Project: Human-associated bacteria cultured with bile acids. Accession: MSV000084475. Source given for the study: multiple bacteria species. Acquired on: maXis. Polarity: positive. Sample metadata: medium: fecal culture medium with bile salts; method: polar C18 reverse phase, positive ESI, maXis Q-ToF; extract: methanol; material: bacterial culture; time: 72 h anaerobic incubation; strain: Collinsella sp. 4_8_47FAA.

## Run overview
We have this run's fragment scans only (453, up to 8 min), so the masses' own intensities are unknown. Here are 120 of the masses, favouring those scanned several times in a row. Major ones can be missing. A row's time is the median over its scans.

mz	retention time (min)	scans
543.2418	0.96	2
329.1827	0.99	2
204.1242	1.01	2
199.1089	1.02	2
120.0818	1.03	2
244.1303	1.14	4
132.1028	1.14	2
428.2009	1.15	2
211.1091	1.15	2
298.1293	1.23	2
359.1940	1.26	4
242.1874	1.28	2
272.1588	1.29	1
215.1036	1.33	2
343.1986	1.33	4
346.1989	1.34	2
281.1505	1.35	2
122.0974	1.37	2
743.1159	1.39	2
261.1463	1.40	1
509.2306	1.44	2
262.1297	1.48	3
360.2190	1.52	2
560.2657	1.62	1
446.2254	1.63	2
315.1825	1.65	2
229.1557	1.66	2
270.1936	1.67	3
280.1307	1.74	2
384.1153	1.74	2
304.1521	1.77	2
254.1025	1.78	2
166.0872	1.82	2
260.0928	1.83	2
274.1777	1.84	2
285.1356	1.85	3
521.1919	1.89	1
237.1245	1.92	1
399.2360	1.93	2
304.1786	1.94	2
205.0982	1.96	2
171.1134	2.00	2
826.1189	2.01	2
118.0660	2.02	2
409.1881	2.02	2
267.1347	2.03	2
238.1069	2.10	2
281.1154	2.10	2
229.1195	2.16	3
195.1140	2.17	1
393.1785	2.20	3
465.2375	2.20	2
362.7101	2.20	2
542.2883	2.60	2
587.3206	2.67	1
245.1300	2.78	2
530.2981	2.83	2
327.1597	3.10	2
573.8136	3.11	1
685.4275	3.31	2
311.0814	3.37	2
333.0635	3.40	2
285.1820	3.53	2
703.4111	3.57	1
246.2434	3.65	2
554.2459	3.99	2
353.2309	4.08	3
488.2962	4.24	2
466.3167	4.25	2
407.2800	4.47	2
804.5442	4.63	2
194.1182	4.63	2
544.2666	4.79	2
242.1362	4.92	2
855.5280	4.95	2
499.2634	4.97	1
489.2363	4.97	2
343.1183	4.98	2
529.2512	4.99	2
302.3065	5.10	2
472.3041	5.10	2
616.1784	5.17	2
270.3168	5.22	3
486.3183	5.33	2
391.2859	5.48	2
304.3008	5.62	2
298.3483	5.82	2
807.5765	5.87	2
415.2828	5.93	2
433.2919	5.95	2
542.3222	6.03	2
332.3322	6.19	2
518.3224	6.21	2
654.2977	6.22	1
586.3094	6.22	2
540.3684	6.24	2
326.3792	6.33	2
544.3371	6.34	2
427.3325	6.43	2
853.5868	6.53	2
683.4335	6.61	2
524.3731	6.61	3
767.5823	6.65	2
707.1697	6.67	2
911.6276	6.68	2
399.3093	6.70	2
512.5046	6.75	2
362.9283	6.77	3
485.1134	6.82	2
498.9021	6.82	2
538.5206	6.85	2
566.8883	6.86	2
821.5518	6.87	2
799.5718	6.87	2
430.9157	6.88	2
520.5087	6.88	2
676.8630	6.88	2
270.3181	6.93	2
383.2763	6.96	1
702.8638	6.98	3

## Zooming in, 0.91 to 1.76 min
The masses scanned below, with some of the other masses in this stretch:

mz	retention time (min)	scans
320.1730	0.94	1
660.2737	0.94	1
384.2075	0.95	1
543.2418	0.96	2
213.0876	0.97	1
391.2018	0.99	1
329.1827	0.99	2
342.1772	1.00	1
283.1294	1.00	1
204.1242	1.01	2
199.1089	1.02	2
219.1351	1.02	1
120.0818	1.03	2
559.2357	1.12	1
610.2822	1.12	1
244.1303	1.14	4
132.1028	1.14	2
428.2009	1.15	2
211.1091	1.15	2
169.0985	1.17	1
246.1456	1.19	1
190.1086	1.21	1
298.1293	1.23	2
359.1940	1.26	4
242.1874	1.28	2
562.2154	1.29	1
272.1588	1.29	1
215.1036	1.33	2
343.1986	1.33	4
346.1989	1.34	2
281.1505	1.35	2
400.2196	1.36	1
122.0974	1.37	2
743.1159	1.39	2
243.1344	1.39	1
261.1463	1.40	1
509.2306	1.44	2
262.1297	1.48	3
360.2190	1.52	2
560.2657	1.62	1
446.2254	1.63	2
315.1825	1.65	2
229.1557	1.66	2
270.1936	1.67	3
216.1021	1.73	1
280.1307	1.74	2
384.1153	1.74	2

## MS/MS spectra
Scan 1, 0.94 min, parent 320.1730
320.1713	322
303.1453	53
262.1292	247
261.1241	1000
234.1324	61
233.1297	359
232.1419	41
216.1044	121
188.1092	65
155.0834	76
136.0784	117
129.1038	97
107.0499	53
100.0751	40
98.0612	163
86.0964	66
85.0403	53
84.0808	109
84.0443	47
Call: Tentatively N=C(N)NCCCC1NC(=O)C(Cc2ccc(O)cc2)NC1=O or a related isomer (C15H21N5O3, [M+H]+). Estimated probability 0.64.
Fragment ions: 84.0443: C4H6NO+ | 84.0808: C5H10N+ | 85.0403: C3H5N2O+ | 86.0964: C5H12N+ | 98.0612: C5H8NO+ | 107.0499: C7H7O+ | 129.1038: C6H13N2O+ | 155.0834: C7H11N2O2+ | 188.1092: C12H14NO+ | 216.1044: C13H14NO2+ | 232.1419: C8H18N5O3+ | 233.1297: C13H17N2O2+ | 261.1241: C14H17N2O3+ | 320.1713: C15H22N5O3+ (precursor)

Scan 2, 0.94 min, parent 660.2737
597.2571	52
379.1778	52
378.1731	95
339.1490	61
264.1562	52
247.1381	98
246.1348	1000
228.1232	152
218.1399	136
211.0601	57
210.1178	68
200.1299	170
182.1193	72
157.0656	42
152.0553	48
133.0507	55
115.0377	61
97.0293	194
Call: Low-mass fragments fit 97.0293 C5H5O2+. Tentative formulas, best first: C36H42N3O7S+ 0.12.

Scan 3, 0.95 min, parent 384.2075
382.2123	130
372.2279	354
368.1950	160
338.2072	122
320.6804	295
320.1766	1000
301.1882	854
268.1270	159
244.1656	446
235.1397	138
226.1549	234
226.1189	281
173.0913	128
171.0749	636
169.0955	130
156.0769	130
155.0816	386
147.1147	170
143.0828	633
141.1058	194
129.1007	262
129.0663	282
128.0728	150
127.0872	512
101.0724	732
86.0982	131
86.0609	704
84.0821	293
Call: Low-mass fragments fit 156.0769 C6H10N3O2+, 129.0663 C5H9N2O2+, 101.0724 C4H9N2O+, 86.0609 C4H8NO+, 84.0821 C5H10N+. Commonly read as 84.0821 (lysine or pipecolate immonium), though other structures fit.

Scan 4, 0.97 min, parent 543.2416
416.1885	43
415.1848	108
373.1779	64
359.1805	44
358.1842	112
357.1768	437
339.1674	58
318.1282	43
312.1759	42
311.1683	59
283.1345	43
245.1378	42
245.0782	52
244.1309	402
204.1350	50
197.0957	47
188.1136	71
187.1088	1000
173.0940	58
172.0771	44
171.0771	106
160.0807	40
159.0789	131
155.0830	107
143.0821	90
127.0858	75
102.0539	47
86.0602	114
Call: C22H35N6O10+; most likely C22H34N6O10 as [M+H]+. No structure assigned. Estimated probability 0.89.
Fragment ions: 86.0602: C4H8NO+ | 143.0821: C6H11N2O2+ | 155.0830: C7H11N2O2+ | 171.0771: C7H11N2O3+ | 172.0771: C11H10NO+ | 173.0940: C7H13N2O3+ | 187.1088: C8H15N2O3+ | 204.1350: C8H18N3O3+ | 244.1309: C10H18N3O4+ | 245.1378: C8H17N6O3+ | 283.1345: C18H19O3+ | 311.1683: C9H23N6O6+ | 318.1282: C7H20N5O9+ | 358.1842: C12H28N3O9+ | 373.1779: C20H25N2O5+ | 415.1848: C17H27N4O8+

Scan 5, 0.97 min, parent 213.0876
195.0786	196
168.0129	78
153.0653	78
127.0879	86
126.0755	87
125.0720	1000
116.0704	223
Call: C9H13N2O4+; most likely C9H12N2O4 as [M+H]+. No structure assigned. This scan alone may not settle the call. Estimated probability 0.88.
Chance of each structure for C9H12N2O4 [M+H]+: 47% O=C(O)CC1NC(=O)C2CCCN2C1=O | 53% not listed
Fragment ions: 116.0704: C5H10NO2+ | 125.0720: C6H9N2O+ | 127.0879: C6H11N2O+ | 195.0786: C9H11N2O3+

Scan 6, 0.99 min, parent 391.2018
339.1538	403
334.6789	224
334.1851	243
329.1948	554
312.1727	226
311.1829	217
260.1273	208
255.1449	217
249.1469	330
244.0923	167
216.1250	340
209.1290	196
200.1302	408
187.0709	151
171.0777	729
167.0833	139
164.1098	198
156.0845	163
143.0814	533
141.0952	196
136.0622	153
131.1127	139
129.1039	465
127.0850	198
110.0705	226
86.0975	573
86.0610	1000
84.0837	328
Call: Low-mass fragments fit 129.1039 C6H13N2O+, 86.0975 C5H12N+, 86.0610 C4H8NO+. Commonly read as 86.0975 (leucine or isoleucine immonium), though other structures fit.

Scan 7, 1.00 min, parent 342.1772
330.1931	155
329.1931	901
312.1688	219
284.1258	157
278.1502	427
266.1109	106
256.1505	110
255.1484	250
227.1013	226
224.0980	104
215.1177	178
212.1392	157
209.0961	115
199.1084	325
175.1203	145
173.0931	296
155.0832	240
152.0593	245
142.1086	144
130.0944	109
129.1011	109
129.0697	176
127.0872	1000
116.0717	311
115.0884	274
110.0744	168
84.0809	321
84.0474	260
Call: Precursor loses CH2O to 312.1688. Low-mass fragments fit 173.0931 C7H13N2O3+, 116.0717 C5H10NO2+, 84.0809 C5H10N+. Commonly read as 84.0809 (lysine or pipecolate immonium), though other structures fit.

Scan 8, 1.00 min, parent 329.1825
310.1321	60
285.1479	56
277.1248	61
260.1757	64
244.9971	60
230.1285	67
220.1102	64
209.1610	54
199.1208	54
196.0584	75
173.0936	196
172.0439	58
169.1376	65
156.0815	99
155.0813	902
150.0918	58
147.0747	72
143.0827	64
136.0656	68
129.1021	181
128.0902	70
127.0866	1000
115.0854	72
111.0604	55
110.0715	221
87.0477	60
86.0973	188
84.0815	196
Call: Best ion formula, uncertain: C14H25N4O5+. This scan alone may not settle the call. Estimated probability 0.77.
Fragment ions: 84.0815: C5H10N+ | 86.0973: C5H12N+ | 110.0715: C5H8N3+ | 127.0866: C6H11N2O+ | 129.1021: C6H13N2O+ | 143.0827: C6H11N2O2+ | 150.0918: C9H12NO+ | 156.0815: C11H10N+ | 173.0936: C7H13N2O3+ | 199.1208: C8H15N4O2+ | 209.1610: C7H21N4O3+ | 220.1102: C11H14N3O2+ | 285.1479: C13H21N2O5+

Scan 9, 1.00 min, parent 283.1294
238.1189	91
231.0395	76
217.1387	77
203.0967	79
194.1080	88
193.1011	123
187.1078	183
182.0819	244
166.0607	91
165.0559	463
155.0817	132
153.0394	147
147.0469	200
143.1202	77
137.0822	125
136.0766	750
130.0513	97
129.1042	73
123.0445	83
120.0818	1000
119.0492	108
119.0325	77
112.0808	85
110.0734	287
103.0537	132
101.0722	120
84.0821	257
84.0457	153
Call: Tentatively Thr-Tyr, CC(O)C(N)C(=O)NC(Cc1ccc(O)cc1)C(=O)O or a related isomer (C13H18N2O5, [M+H]+). Estimated probability 0.51.
Chance of each structure for C13H18N2O5 [M+H]+: 40% Thr-Tyr, CC(O)C(N)C(=O)NC(Cc1ccc(O)cc1)C(=O)O | 60% not listed
Fragment ions: 84.0457: C4H6NO+ | 84.0821: C5H10N+ | 101.0722: C4H9N2O+ | 119.0492: C8H7O+ | 120.0818: C8H10N+ | 123.0445: C7H7O2+ | 130.0513: C5H8NO3+ | 136.0766: C8H10NO+ | 155.0817: C7H11N2O2+ | 165.0559: C9H9O3+ | 182.0819: C9H12NO3+

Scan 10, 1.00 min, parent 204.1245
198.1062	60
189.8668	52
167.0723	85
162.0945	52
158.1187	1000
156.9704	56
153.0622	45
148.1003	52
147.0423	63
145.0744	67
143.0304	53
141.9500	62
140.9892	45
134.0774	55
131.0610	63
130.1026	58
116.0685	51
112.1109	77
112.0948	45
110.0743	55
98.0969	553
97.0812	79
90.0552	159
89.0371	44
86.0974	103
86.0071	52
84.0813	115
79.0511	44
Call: Best ion formula, uncertain: C9H18NO4+. This scan alone may not settle the call. Estimated probability 0.87.
Fragment ions: 84.0813: C5H10N+ | 86.0974: C5H12N+ | 90.0552: C3H8NO2+ | 98.0969: C6H12N+ | 158.1187: C8H16NO2+

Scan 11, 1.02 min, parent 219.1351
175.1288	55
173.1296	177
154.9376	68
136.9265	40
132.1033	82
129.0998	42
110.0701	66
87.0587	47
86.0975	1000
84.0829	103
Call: Best ion formula, uncertain: C9H19N2O4+. Estimated probability 0.52. Likely class: Carboxylic acids and derivatives.
Fragment ions: 86.0975: C5H12N+ | 132.1033: C6H14NO2+ | 173.1296: C8H17N2O2+

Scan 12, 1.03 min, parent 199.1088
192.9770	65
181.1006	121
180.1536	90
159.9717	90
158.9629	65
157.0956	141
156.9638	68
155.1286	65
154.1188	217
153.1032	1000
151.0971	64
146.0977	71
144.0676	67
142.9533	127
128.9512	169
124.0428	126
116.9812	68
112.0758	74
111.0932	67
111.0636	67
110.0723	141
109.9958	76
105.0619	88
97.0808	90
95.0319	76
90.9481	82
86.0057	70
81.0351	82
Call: The ion is C9H15N2O3+. This scan alone may not settle the call.

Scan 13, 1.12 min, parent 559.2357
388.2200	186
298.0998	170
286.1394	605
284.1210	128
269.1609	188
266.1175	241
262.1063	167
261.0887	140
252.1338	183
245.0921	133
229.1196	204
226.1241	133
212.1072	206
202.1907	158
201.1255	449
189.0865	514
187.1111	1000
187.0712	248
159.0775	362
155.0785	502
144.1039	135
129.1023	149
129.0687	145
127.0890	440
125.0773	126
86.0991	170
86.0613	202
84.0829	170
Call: Low-mass fragments fit 159.0775 C6H11N2O3+, 86.0613 C4H8NO+.

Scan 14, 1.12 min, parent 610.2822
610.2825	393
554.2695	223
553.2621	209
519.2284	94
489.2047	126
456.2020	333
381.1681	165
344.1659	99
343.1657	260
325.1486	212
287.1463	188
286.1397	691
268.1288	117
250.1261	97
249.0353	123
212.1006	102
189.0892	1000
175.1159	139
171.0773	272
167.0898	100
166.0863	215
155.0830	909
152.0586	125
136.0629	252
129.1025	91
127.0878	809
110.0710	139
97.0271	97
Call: Tentatively NCC(=O)N1CCCC1C(=O)N1CC(O)CC1C(=O)NCC(=O)N1CCCC1C(=O)N1CC(O)CC1C(=O)NCC(=O)O or a related isomer (C26H39N7O10, [M+H]+). Estimated probability 0.50.
Chance of each structure for C26H39N7O10 [M+H]+: 40% NCC(=O)N1CCCC1C(=O)N1CC(O)CC1C(=O)NCC(=O)N1CCCC1C(=O)N1CC(O)CC1C(=O)NCC(=O)O | 60% not listed
Fragment ions: 110.0710: C5H8N3+ | 127.0878: C6H11N2O+ | 129.1025: C6H13N2O+ | 136.0629: C5H6N5+ | 155.0830: C7H11N2O2+ | 166.0863: C7H10N4O+• | 171.0773: C7H11N2O3+ | 381.1681: C18H25N2O7+ | 553.2621: C24H37N6O9+

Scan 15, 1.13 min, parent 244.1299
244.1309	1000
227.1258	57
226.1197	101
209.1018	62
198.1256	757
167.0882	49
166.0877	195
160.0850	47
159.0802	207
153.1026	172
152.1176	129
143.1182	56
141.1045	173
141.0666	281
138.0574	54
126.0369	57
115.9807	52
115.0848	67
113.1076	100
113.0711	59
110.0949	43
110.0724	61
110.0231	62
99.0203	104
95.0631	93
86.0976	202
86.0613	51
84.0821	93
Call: Best ion formula, uncertain: C10H18N3O4+. Estimated probability 0.88.
Fragment ions: 84.0821: C5H10N+ | 86.0613: C4H8NO+ | 86.0976: C5H12N+ | 99.0203: C3H3N2O2+ | 110.0724: C5H8N3+ | 113.0711: C5H9N2O+ | 113.1076: C6H13N2+ | 141.0666: C6H9N2O2+ | 143.1182: C7H15N2O+ | 153.1026: C8H13N2O+ | 159.0802: C9H9N3+• | 166.0877: C9H12NO2+ | 198.1256: C9H16N3O2+ | 226.1197: C10H16N3O3+ | 244.1309: C10H18N3O4+ (precursor)

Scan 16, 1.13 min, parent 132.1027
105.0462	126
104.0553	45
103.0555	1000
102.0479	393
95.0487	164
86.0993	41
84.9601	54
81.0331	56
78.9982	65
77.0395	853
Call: Best ion formula, uncertain: C6H14NO2+. Some main peaks are unassigned, so the spectrum may be mixed.

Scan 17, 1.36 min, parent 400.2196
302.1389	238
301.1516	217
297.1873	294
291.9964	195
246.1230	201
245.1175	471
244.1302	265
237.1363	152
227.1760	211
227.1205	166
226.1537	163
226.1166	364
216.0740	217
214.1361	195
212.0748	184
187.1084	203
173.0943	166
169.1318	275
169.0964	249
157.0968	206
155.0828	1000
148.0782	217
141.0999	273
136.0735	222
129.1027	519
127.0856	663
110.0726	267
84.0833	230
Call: The ion is C17H30N5O6+. This ion alone may not settle the call. Estimated probability 0.93.
Fragment ions: 110.0726: C5H8N3+ | 129.1027: C6H13N2O+ | 136.0735: C3H10N3O3+ | 155.0828: C7H11N2O2+ | 169.0964: C6H11N5O+• | 187.1084: C8H15N2O3+ | 214.1361: C13H16N3+ | 216.0740: C6H10N5O4+ | 226.1166: C5H16N5O5+ | 226.1537: C6H20N5O4+ | 227.1760: C12H23N2O2+ | 237.1363: C11H17N4O2+ | 244.1302: C10H18N3O4+ | 301.1516: C12H21N4O5+ | 302.1389: C15H18N4O3+•

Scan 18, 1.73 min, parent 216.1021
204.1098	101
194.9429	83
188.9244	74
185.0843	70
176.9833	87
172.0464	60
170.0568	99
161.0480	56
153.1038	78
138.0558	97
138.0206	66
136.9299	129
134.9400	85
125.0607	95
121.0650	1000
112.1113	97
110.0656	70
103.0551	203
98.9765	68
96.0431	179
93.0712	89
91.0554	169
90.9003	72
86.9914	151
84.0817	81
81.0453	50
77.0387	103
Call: The ion is C13H14NO2+. Estimated probability 0.94.
Fragment ions: 77.0387: C6H5+ | 84.0817: C5H10N+ | 91.0554: C7H7+ | 93.0712: C7H9+ | 103.0551: C8H7+ | 121.0650: C8H9O+ | 125.0607: C7H9O2+ | 138.0558: C7H8NO2+

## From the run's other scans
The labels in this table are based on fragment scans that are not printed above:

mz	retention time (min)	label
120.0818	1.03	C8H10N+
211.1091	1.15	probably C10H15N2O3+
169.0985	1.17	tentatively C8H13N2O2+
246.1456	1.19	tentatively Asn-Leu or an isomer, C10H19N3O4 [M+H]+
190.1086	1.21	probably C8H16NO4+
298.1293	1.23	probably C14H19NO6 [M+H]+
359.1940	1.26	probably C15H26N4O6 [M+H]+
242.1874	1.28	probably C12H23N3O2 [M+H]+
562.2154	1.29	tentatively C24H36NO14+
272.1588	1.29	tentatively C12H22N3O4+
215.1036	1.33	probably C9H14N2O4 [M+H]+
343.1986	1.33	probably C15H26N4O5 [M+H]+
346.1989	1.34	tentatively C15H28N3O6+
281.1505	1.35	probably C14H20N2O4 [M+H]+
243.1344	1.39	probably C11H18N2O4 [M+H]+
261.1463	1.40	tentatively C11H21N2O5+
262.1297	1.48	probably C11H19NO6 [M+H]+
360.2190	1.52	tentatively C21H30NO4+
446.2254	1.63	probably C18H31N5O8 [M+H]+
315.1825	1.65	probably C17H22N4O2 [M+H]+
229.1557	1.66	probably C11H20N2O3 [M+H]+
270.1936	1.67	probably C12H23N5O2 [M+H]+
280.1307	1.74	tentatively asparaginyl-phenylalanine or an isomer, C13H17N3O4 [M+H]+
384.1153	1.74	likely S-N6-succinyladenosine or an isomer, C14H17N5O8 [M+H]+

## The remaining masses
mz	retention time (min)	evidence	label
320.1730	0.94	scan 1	tentatively N=C(N)NCCCC1NC(=O)C(Cc2ccc(O)cc2)NC1=O or an isomer, C15H21N5O3 [M+H]+
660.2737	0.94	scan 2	unknown
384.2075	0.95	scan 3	unknown
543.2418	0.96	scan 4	probably C22H34N6O10 [M+H]+
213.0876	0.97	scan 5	probably C9H12N2O4 [M+H]+
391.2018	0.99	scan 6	unknown
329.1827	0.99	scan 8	tentatively C14H25N4O5+
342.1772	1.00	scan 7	unknown
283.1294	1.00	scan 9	tentatively Thr-Tyr or an isomer, C13H18N2O5 [M+H]+
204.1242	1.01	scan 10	tentatively C9H18NO4+
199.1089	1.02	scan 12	probably C9H15N2O3+
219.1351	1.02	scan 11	tentatively C9H19N2O4+
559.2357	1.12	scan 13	unknown
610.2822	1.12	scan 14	tentatively NCC(=O)N1CCCC1C(=O)N1CC(O)CC1C(=O)NCC(=O)N1CCCC1C(=O)N1CC(O)CC1C(=O)NCC(=O)O or an isomer, C26H39N7O10 [M+H]+
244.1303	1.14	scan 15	tentatively C10H18N3O4+
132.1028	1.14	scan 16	tentatively C6H14NO2+ (the spectrum may be mixed)
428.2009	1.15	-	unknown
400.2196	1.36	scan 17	probably C17H30N5O6+
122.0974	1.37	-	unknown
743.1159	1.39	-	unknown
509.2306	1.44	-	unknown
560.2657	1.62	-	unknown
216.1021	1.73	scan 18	C13H14NO2+